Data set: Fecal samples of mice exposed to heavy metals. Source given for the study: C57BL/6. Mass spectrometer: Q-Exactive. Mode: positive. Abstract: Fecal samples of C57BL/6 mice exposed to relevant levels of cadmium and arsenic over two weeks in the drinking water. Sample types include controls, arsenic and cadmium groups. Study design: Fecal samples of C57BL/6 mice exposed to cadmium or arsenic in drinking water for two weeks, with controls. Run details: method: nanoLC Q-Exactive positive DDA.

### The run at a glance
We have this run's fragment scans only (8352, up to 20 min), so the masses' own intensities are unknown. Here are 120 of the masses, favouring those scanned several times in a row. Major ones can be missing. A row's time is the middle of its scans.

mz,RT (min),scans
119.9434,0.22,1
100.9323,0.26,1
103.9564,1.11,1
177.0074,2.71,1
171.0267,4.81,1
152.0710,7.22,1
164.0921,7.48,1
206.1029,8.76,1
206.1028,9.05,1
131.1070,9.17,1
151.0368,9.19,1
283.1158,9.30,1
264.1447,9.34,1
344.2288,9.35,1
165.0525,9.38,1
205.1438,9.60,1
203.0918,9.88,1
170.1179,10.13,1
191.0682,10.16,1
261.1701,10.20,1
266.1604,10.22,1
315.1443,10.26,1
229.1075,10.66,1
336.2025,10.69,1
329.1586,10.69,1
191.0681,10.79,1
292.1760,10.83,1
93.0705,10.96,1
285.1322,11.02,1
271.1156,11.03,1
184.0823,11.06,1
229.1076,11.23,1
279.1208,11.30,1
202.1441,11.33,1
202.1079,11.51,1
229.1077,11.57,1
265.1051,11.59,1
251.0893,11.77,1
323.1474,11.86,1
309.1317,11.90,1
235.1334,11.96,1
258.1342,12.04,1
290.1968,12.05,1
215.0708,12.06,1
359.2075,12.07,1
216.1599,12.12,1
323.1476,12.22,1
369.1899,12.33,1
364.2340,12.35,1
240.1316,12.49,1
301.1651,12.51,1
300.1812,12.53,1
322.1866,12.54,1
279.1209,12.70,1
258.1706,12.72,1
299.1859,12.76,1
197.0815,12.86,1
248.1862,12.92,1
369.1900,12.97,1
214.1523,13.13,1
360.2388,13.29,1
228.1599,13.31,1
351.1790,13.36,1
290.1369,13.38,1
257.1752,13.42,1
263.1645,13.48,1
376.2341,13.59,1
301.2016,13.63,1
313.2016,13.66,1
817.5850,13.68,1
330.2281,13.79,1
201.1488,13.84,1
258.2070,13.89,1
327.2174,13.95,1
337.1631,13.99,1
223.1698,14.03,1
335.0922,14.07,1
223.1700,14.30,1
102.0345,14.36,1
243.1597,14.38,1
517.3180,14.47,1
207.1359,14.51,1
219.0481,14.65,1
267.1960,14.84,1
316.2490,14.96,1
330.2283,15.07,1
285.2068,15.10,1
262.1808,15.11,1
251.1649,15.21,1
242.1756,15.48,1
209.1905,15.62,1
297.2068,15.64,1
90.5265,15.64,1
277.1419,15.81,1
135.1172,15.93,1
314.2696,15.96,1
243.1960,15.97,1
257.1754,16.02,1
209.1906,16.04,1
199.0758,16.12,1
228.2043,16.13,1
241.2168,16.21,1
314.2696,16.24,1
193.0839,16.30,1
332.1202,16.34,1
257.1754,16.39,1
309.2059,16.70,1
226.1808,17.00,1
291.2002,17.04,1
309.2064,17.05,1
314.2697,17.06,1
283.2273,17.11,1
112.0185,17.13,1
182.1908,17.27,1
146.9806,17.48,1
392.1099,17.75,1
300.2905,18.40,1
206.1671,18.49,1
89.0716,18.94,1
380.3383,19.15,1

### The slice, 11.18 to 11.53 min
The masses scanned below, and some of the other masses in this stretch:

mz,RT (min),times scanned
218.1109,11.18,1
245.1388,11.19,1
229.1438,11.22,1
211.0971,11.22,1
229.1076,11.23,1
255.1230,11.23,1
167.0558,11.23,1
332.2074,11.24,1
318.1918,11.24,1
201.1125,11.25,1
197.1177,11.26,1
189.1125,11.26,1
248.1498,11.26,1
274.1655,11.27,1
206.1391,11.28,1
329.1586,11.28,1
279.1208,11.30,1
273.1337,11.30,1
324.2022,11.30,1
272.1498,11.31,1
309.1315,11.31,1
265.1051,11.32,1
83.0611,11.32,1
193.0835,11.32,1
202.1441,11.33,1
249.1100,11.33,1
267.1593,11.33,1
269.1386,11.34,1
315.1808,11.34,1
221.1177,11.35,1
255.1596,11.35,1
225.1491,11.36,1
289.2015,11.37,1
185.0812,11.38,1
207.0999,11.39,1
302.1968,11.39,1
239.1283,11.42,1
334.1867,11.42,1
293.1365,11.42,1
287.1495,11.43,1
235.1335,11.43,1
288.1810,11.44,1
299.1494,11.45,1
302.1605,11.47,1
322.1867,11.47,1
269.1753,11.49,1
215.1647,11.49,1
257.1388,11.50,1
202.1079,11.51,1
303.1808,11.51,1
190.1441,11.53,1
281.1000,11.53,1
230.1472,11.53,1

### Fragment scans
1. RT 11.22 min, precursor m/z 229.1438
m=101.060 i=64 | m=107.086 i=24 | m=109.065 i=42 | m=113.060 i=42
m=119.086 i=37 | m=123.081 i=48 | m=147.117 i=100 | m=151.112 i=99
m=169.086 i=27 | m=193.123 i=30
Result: Likely formula C12H20O4 ([M+H]+, ion C12H21O4+).
Fragment ions: 101.060: C5H9O2+; 107.086: C8H11+; 109.065: C7H9O+; 113.060: C6H9O2+; 119.086: C9H11+; 147.117: C11H15+; 151.112: C10H15O+ loss of C2H6O3; 169.086: C9H13O3+ loss of C3H8O; 193.123: C12H17O2+ loss of 2 H2O

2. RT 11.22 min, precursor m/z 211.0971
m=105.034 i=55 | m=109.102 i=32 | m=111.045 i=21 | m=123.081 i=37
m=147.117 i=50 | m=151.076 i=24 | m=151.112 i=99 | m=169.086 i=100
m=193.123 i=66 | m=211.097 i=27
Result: Likely formula C11H14O4 ([M+H]+, ion C11H15O4+).
Fragment ions: 105.034: C7H5O+; 109.102: C8H13+; 111.045: C6H7O2+; 151.076: C9H11O2+ loss of C2H4O2; 169.086: C9H13O3+ loss of C2H2O; 211.097: C11H15O4+ precursor

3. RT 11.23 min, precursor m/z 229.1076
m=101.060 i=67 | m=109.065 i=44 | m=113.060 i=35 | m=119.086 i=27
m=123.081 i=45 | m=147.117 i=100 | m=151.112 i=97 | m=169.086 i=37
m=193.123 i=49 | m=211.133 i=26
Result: Likely formula C11H16O5 ([M+H]+, ion C11H17O5+).
Fragment ions: 101.060: C5H9O2+; 109.065: C7H9O+; 113.060: C6H9O2+; 119.086: C9H11+; 151.112: C10H15O+ loss of CH2O4; 169.086: C9H13O3+ loss of C2H4O2

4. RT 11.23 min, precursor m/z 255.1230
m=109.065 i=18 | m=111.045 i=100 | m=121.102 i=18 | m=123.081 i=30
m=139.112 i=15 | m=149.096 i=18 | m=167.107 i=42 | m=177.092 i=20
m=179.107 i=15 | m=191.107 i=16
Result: Composition C13H19O5+; not identified further.
Fragment ions: 109.065: C7H9O+; 111.045: C6H7O2+; 121.102: C9H13+; 139.112: C9H15O+; 149.096: C10H13O+; 167.107: C10H15O2+ loss of C3H4O3; 177.092: C11H13O2+ loss of C2H6O3; 179.107: C11H15O2+ loss of C2H4O3; 191.107: C12H15O2+ loss of CH2O2 + H2O

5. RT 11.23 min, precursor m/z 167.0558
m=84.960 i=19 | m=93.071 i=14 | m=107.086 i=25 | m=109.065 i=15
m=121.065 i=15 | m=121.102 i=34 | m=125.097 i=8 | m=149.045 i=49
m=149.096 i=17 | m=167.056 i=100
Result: Likely siloxane background ion. This scan alone may not settle the call.

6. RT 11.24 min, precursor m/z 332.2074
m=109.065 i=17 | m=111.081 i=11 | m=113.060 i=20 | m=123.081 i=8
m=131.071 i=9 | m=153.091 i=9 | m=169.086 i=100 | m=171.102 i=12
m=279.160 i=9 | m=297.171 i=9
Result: Composition C16H30NO6+; not identified further.
Fragment ions: 109.065: C7H9O+; 111.081: C7H11O+; 113.060: C6H9O2+; 131.071: C6H11O3+; 153.091: C9H13O2+; 169.086: C9H13O3+; 171.102: C9H15O3+; 279.160: C16H23O4+ loss of 2 H2O + NH3; 297.171: C16H25O5+ loss of H2O + NH3

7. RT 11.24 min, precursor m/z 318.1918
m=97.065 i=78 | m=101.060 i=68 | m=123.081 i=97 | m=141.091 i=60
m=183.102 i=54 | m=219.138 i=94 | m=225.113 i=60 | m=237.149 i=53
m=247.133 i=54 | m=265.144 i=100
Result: Likely formula C15H24O6 ([M+NH4]+, ion C15H28NO6+).
Fragment ions: 97.065: C6H9O+; 101.060: C5H9O2+; 141.091: C8H13O2+; 183.102: C10H15O3+; 219.138: C14H19O2+; 225.113: C12H17O4+; 237.149: C14H21O3+; 247.133: C15H19O3+; 265.144: C15H21O4+ loss of 2 H2O + NH3

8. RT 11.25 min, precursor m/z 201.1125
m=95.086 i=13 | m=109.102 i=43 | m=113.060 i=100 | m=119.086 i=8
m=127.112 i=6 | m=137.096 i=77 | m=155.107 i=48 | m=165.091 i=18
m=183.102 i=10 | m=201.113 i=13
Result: Level 3: related to the [M+H-H2O]+ ion of Sebacic acid, O=C(O)CCCCCCCCC(=O)O, with +O (+15.9949 Da). Ion formula C10H17O4+. The link is tentative.
Fragment ions: 95.086: C7H11+; 113.060: C6H9O2+ loss of C4H8O2; 119.086: C9H11+; 127.112: C8H15O+ loss of C2H2O3; 137.096: C9H13O+ loss of CH2O2 + H2O; 155.107: C9H15O2+ loss of CH2O2; 165.091: C10H13O2+ loss of 2 H2O; 183.102: C10H15O3+ loss of H2O; 201.113: C10H17O4+ precursor

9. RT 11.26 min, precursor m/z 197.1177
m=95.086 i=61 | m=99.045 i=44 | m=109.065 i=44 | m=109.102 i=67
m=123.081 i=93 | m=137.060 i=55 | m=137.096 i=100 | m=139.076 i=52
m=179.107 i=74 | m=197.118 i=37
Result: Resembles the [M+H-H2O]+ spectrum of 5-(6-Methyl-6-hydroxyheptyl)furan-2(5H)-one (CC(C)(O)CCCCCC1C=CC(=O)O1, m/z 195.1380); the precursor differs by +O -CH2. Ion formula C11H17O3+. The scaffold is a hypothesis.
Fragment ions: 95.086: C7H11+; 99.045: C5H7O2+ loss of C6H10O; 109.065: C7H9O+ loss of C4H8O2; 109.102: C8H13+ loss of C3H4O3; 137.060: C8H9O2+ loss of C3H8O; 137.096: C9H13O+ loss of C2H4O2; 139.076: C8H11O2+ loss of C3H6O; 179.107: C11H15O2+ loss of H2O; 197.118: C11H17O3+ precursor

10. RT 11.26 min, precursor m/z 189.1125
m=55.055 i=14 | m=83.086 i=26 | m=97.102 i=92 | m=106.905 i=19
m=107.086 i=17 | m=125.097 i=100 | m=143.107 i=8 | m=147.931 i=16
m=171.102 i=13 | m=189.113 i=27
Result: Neutral formula C9H16O4 ([M+H]+); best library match Azelaic acid, SMILES O=C(O)CCCCCCCC(=O)O. Lipid shorthand: FA 9:1;O2. Isomers are not excluded.
Fragment ions: 55.055: C4H7+; 83.086: C6H11+; 97.102: C7H13+ loss of C2H4O4; 107.086: C8H11+; 125.097: C8H13O+ loss of CH2O2 + H2O; 143.107: C8H15O2+ loss of CH2O2; 171.102: C9H15O3+ loss of H2O; 189.113: C9H17O4+ precursor

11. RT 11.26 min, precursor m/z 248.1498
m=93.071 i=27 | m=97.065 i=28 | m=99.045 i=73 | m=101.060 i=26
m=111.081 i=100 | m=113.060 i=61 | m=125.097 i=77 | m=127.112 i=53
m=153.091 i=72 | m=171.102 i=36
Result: Likely formula C11H18O5 ([M+NH4]+, ion C11H22NO5+).
Fragment ions: 93.071: C7H9+; 97.065: C6H9O+; 99.045: C5H7O2+; 101.060: C5H9O2+; 111.081: C7H11O+; 113.060: C6H9O2+; 125.097: C8H13O+; 127.112: C8H15O+; 153.091: C9H13O2+; 171.102: C9H15O3+ loss of C2H7NO2

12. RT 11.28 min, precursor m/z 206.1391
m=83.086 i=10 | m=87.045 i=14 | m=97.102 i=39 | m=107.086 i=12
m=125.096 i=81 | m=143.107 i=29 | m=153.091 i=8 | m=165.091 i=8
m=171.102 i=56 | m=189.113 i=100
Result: Elutes with scan 10, and together they fit one molecule, C9H16O4, as [M+H]+ there and [M+NH4]+ here. So this ion is probably C9H20NO4+.
Possible structures for C9H16O4 [M+NH4]+ (probability): Azelaic acid, O=C(O)CCCCCCCC(=O)O 27%; none of these 73%
Fragment ions: 83.086: C6H11+; 87.045: C4H7O2+; 97.102: C7H13+; 107.086: C8H11+; 125.096: C8H13O+; 143.107: C8H15O2+ loss of CH5NO2; 171.102: C9H15O3+ loss of H2O + NH3; 189.113: C9H17O4+ loss of NH3

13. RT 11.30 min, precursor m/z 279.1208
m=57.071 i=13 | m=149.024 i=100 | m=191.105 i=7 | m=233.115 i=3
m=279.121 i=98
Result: Composition C13H20NaO5+; not identified further. This ion alone may not settle the call.
Fragment ions: 57.071: C4H9+; 149.024: C8H5O3+; 191.105: C10H16NaO2+ loss of C3H4O3; 279.121: C13H20NaO5+ precursor

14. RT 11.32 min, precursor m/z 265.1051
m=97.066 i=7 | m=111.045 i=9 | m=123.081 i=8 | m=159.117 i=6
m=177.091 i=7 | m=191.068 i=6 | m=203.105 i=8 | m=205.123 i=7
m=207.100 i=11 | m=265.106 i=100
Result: Best ion formula, uncertain: C12H18NaO5+.
Possible structures for C12H18O5 [M+Na]+ (probability): diethyl 4-oxocyclohexane-1,1-dicarboxylate, CCOC(=O)C1(C(=O)OCC)CCC(=O)CC1 14%; COC(=O)C1(C)C(C)C=CCC1(C)C(=O)OO 3%; none of these 83%
Fragment ions: 97.066: C6H9O+; 111.045: C6H7O2+; 177.091: C9H14NaO2+ loss of C3H4O3; 191.068: C9H12NaO3+ loss of C3H6O2; 203.105: C11H16NaO2+ loss of CH2O3; 207.100: C10H16NaO3+ loss of C2H2O2; 265.106: C12H18NaO5+ precursor

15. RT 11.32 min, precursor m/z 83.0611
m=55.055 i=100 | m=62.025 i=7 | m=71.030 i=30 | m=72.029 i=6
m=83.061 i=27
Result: Likely formula C4H6N2 ([M+H]+, ion C4H7N2+).

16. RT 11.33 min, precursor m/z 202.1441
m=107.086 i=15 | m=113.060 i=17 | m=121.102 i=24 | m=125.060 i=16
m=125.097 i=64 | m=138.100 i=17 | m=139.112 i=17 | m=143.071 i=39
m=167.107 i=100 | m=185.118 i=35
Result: Likely formula C10H16O3 ([M+NH4]+, ion C10H20NO3+).
Fragment ions: 107.086: C8H11+; 113.060: C6H9O2+ loss of C4H11NO; 121.102: C9H13+; 125.060: C7H9O2+; 125.097: C8H13O+ loss of C2H7NO2; 139.112: C9H15O+ loss of CH5NO2; 143.071: C7H11O3+ loss of C3H9N; 167.107: C10H15O2+ loss of H2O + NH3; 185.118: C10H17O3+ loss of NH3

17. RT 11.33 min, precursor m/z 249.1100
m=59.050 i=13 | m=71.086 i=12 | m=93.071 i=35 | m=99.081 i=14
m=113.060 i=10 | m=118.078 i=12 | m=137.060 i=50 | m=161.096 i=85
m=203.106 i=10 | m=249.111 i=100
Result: Likely formula C12H18O4 ([M+Na]+, ion C12H18NaO4+).
Fragment ions: 59.050: C3H7O+; 71.086: C5H11+; 93.071: C7H9+; 99.081: C6H11O+; 113.060: C6H9O2+; 118.078: C9H10+•; 137.060: C8H9O2+; 161.096: C11H13O+; 203.106: C11H16NaO2+ loss of CH2O2; 249.111: C12H18NaO4+ precursor

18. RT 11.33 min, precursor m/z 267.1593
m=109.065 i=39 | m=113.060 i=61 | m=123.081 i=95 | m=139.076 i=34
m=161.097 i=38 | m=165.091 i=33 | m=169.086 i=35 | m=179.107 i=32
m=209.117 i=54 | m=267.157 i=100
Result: Composition C15H23O4+; not identified further.
Fragment ions: 109.065: C7H9O+; 113.060: C6H9O2+; 139.076: C8H11O2+; 161.097: C11H13O+; 165.091: C10H13O2+; 169.086: C9H13O3+ loss of C6H10O; 179.107: C11H15O2+ loss of C4H8O2; 209.117: C12H17O3+ loss of C3H6O

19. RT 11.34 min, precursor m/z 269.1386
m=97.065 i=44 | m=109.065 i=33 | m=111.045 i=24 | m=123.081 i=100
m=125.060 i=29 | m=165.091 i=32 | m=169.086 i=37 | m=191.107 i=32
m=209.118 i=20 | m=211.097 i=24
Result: Composition C14H21O5+; not identified further. This scan alone may not settle the call.
Fragment ions: 97.065: C6H9O+; 109.065: C7H9O+; 111.045: C6H7O2+; 125.060: C7H9O2+; 165.091: C10H13O2+; 169.086: C9H13O3+; 191.107: C12H15O2+ loss of C2H6O3; 209.118: C12H17O3+ loss of C2H4O2; 211.097: C11H15O4+ loss of C3H6O

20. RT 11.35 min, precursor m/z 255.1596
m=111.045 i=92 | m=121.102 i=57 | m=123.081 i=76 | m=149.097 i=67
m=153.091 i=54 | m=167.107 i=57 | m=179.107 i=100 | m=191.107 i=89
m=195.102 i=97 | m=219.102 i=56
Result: Likely formula C14H22O4 ([M+H]+, ion C14H23O4+).
Fragment ions: 111.045: C6H7O2+; 121.102: C9H13+; 149.097: C10H13O+; 153.091: C9H13O2+; 167.107: C10H15O2+ loss of C4H8O2; 179.107: C11H15O2+ loss of C3H8O2; 191.107: C12H15O2+; 195.102: C11H15O3+ loss of C3H8O

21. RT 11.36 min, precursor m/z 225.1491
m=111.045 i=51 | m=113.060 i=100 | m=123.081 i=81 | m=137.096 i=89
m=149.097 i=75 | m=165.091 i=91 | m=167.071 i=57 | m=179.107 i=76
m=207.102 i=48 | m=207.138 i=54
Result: Composition C13H21O3+; not identified further.
Fragment ions: 111.045: C6H7O2+; 113.060: C6H9O2+; 137.096: C9H13O+ loss of C4H8O2; 149.097: C10H13O+ loss of C3H8O2; 165.091: C10H13O2+ loss of C3H8O; 167.071: C9H11O3+ loss of C4H10; 179.107: C11H15O2+ loss of C2H6O; 207.138: C13H19O2+ loss of H2O

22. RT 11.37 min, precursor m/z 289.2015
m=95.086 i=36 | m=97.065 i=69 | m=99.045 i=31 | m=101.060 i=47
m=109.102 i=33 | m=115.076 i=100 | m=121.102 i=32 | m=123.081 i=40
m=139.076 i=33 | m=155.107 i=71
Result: Likely formula C15H28O5 ([M+H]+, ion C15H29O5+).
Fragment ions: 95.086: C7H11+; 97.065: C6H9O+; 99.045: C5H7O2+; 101.060: C5H9O2+; 109.102: C8H13+; 115.076: C6H11O2+; 121.102: C9H13+; 139.076: C8H11O2+; 155.107: C9H15O2+

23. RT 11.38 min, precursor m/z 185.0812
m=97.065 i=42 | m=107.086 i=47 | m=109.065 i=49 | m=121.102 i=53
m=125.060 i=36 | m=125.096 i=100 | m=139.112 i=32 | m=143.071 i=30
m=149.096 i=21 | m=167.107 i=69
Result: Composition C9H13O4+; not identified further.
Fragment ions: 97.065: C6H9O+ loss of C3H4O3; 107.086: C8H11+ loss of CH2O4; 109.065: C7H9O+ loss of C2H4O3; 125.060: C7H9O2+ loss of C2H4O2; 143.071: C7H11O3+ loss of C2H2O

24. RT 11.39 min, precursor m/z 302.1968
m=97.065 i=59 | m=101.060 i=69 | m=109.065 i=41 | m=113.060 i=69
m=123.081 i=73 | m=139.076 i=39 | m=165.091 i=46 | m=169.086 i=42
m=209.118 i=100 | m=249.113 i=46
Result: Likely formula C15H24O5 ([M+NH4]+, ion C15H28NO5+).
Fragment ions: 97.065: C6H9O+; 101.060: C5H9O2+; 109.065: C7H9O+; 113.060: C6H9O2+; 139.076: C8H11O2+; 165.091: C10H13O2+; 169.086: C9H13O3+; 209.118: C12H17O3+

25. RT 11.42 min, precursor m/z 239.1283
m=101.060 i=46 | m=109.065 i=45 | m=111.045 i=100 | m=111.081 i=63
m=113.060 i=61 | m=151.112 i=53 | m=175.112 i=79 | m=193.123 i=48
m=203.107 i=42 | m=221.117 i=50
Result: Composition C13H19O4+; not identified further.
Fragment ions: 101.060: C5H9O2+; 109.065: C7H9O+; 111.045: C6H7O2+; 111.081: C7H11O+; 113.060: C6H9O2+; 151.112: C10H15O+ loss of C3H4O3; 175.112: C12H15O+ loss of CH2O2 + H2O; 193.123: C12H17O2+ loss of CH2O2; 203.107: C13H15O2+ loss of 2 H2O

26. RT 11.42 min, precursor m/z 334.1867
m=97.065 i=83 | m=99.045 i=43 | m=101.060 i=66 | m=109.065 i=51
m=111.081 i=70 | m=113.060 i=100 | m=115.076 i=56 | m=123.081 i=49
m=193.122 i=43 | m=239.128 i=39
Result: Likely formula C15H24O7 ([M+NH4]+, ion C15H28NO7+).
Fragment ions: 97.065: C6H9O+; 99.045: C5H7O2+; 101.060: C5H9O2+; 109.065: C7H9O+; 111.081: C7H11O+; 113.060: C6H9O2+; 115.076: C6H11O2+; 239.128: C13H19O4+

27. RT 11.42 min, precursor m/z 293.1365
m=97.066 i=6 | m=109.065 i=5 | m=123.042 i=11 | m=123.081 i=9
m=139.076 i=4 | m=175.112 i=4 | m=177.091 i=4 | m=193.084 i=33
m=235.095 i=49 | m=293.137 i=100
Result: Likely formula C14H22O5 ([M+Na]+, ion C14H22NaO5+).
Fragment ions: 97.066: C6H9O+; 109.065: C7H9O+; 123.042: C5H8NaO2+; 139.076: C8H11O2+; 193.084: C9H14NaO3+; 235.095: C11H16NaO4+ loss of C3H6O; 293.137: C14H22NaO5+ precursor

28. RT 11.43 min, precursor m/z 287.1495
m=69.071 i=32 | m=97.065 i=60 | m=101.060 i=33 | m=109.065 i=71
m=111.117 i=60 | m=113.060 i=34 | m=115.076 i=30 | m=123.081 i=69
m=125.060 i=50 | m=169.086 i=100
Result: Likely formula C14H22O6 ([M+H]+, ion C14H23O6+).
Fragment ions: 69.071: C5H9+; 97.065: C6H9O+; 101.060: C5H9O2+; 109.065: C7H9O+; 111.117: C8H15+; 113.060: C6H9O2+; 115.076: C6H11O2+; 125.060: C7H9O2+; 169.086: C9H13O3+

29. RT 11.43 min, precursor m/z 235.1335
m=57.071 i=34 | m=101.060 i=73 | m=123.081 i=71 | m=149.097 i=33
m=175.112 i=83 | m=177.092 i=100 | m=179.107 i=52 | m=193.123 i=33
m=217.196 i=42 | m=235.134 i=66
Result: Composition C14H19O3+; not identified further.
Fragment ions: 57.071: C4H9+; 101.060: C5H9O2+; 149.097: C10H13O+ loss of C4H6O2; 175.112: C12H15O+ loss of C2H4O2; 177.092: C11H13O2+ loss of C3H6O; 179.107: C11H15O2+ loss of C3H4O; 193.123: C12H17O2+ loss of C2H2O; 235.134: C14H19O3+ precursor

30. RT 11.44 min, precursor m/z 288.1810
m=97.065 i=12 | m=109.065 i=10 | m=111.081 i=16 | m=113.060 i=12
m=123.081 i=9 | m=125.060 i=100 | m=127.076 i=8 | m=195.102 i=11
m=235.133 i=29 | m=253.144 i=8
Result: Likely formula C14H22O5 ([M+NH4]+, ion C14H26NO5+).
Fragment ions: 97.065: C6H9O+; 109.065: C7H9O+; 111.081: C7H11O+; 113.060: C6H9O2+; 125.060: C7H9O2+; 127.076: C7H11O2+; 195.102: C11H15O3+; 235.133: C14H19O3+ loss of 2 H2O + NH3; 253.144: C14H21O4+ loss of H2O + NH3

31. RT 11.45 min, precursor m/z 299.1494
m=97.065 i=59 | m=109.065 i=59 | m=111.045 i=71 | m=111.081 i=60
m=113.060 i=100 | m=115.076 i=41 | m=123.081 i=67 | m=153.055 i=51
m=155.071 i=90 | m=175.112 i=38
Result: Composition C15H23O6+; not identified further.
Fragment ions: 97.065: C6H9O+; 109.065: C7H9O+; 111.045: C6H7O2+; 111.081: C7H11O+; 113.060: C6H9O2+; 115.076: C6H11O2+; 153.055: C8H9O3+; 155.071: C8H11O3+; 175.112: C12H15O+

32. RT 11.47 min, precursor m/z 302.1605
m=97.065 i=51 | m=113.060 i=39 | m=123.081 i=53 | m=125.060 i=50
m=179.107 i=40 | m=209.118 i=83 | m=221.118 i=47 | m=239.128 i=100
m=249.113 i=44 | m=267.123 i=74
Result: Likely formula C14H20O6 ([M+NH4]+, ion C14H24NO6+).
Fragment ions: 97.065: C6H9O+; 113.060: C6H9O2+; 125.060: C7H9O2+; 179.107: C11H15O2+; 209.118: C12H17O3+ loss of C2H7NO3; 221.118: C13H17O3+; 239.128: C13H19O4+ loss of CH5NO2; 249.113: C14H17O4+ loss of 2 H2O + NH3; 267.123: C14H19O5+ loss of H2O + NH3

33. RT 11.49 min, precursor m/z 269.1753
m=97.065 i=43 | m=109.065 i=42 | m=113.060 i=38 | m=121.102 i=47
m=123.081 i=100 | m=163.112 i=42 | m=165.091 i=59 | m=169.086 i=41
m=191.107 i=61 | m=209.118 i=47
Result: Composition C15H25O4+; not identified further. This scan alone may not settle the call.
Fragment ions: 97.065: C6H9O+; 109.065: C7H9O+; 113.060: C6H9O2+; 121.102: C9H13+; 163.112: C11H15O+; 165.091: C10H13O2+; 169.086: C9H13O3+; 191.107: C12H15O2+; 209.118: C12H17O3+ loss of C3H8O

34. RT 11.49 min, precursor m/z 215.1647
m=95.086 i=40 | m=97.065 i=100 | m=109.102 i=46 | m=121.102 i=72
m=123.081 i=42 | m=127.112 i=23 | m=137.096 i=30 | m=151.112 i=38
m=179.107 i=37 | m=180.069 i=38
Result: Likely formula C12H22O3 ([M+H]+, ion C12H23O3+).
Fragment ions: 95.086: C7H11+; 97.065: C6H9O+; 109.102: C8H13+; 121.102: C9H13+; 127.112: C8H15O+ loss of C4H8O2; 137.096: C9H13O+; 151.112: C10H15O+

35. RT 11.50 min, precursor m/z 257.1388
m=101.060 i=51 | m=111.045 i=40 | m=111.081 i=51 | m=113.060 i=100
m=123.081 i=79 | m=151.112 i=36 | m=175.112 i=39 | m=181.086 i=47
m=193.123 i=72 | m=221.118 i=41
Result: Composition C13H21O5+; not identified further.
Fragment ions: 101.060: C5H9O2+; 111.045: C6H7O2+; 111.081: C7H11O+; 113.060: C6H9O2+; 151.112: C10H15O+; 175.112: C12H15O+; 181.086: C10H13O3+ loss of C3H8O2; 193.123: C12H17O2+ loss of CH2O2 + H2O; 221.118: C13H17O3+ loss of 2 H2O

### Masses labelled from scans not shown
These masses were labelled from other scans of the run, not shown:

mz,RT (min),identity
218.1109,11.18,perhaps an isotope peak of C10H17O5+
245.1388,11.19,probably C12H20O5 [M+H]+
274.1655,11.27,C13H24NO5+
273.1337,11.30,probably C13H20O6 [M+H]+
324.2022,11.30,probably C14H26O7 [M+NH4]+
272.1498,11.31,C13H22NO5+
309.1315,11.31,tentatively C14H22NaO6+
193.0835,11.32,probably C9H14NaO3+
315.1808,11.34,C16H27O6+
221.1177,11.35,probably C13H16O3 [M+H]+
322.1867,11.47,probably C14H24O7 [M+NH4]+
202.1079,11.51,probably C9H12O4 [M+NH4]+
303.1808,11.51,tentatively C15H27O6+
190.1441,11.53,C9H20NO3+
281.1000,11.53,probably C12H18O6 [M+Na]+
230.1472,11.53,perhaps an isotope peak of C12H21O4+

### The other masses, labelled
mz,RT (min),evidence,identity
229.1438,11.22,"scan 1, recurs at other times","probably C12H20O4 [M+H]+ (perhaps background, or a peak's tail)"
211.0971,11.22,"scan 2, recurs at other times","probably C11H14O4 [M+H]+ (perhaps background, or a peak's tail)"
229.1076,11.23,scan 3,probably C11H16O5 [M+H]+
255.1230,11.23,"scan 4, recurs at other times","C13H19O5+ (perhaps background, or a peak's tail)"
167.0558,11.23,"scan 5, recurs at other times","probably a siloxane background ion (perhaps background, or a peak's tail)"
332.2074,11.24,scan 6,C16H30NO6+
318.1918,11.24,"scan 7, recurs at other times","probably C15H24O6 [M+NH4]+ (perhaps background, or a peak's tail)"
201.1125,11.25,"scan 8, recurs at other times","C10H17O4+ (perhaps background, or a peak's tail)"
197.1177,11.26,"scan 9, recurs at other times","C11H17O3+ (perhaps background, or a peak's tail)"
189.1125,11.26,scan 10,"putatively Azelaic acid, C9H16O4 [M+H]+"
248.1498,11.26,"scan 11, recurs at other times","probably C11H18O5 [M+NH4]+ (perhaps background, or a peak's tail)"
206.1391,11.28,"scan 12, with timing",probably [M+NH4]+ of the molecule that gives 189.1125 (putatively Azelaic acid)
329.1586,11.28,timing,probably [M+Na]+ of the molecule that gives 324.2022 (C14H26O7)
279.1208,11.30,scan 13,"probably C13H20NaO5+, in a PEG-type series, so probably a contaminant"
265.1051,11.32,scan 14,tentatively C12H18NaO5+
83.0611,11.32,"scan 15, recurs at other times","probably C4H6N2 [M+H]+ (perhaps background, or a peak's tail)"
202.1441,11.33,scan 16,probably C10H16O3 [M+NH4]+
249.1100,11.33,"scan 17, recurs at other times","probably C12H18O4 [M+Na]+ (perhaps background, or a peak's tail)"
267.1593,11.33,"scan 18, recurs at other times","C15H23O4+ (perhaps background, or a peak's tail)"
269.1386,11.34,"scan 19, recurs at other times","probably C14H21O5+ (perhaps background, or a peak's tail)"
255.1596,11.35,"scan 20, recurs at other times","probably C14H22O4 [M+H]+ (perhaps background, or a peak's tail)"
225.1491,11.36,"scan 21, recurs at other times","C13H21O3+ (perhaps background, or a peak's tail)"
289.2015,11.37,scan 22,probably C15H28O5 [M+H]+
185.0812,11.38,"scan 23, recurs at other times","C9H13O4+ (perhaps background, or a peak's tail)"
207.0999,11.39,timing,probably [M+Na]+ of the molecule that gives 202.1441 (C10H16O3)
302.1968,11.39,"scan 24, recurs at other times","probably C15H24O5 [M+NH4]+ (perhaps background, or a peak's tail)"
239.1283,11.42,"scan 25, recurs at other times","C13H19O4+ (perhaps background, or a peak's tail)"
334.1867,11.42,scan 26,probably C15H24O7 [M+NH4]+
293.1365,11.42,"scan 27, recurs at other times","probably C14H22O5 [M+Na]+ (perhaps background, or a peak's tail)"
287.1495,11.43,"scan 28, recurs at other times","probably C14H22O6 [M+H]+ (perhaps background, or a peak's tail)"
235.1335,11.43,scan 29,C14H19O3+
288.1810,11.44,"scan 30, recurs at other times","probably C14H22O5 [M+NH4]+ (perhaps background, or a peak's tail)"
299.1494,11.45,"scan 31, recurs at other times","C15H23O6+ (perhaps background, or a peak's tail)"
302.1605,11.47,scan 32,probably C14H20O6 [M+NH4]+
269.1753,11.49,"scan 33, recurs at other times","probably C15H25O4+ (perhaps background, or a peak's tail)"
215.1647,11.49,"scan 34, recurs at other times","probably C12H22O3 [M+H]+ (perhaps background, or a peak's tail)"
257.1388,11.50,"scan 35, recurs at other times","C13H21O5+ (perhaps background, or a peak's tail)"

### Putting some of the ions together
- At 11.26 min, 2 masses probably come from one molecule, putatively Azelaic acid (C9H16O4): 189.1125 [M+H]+ and 206.1391 [M+NH4]+.
- At 11.30 min, 2 masses probably come from one molecule, C14H26O7: 324.2022 [M+NH4]+ and 329.1586 [M+Na]+.
- At 11.33 min, 2 masses probably come from one molecule, C10H16O3: 202.1441 [M+NH4]+ and 207.0999 [M+Na]+.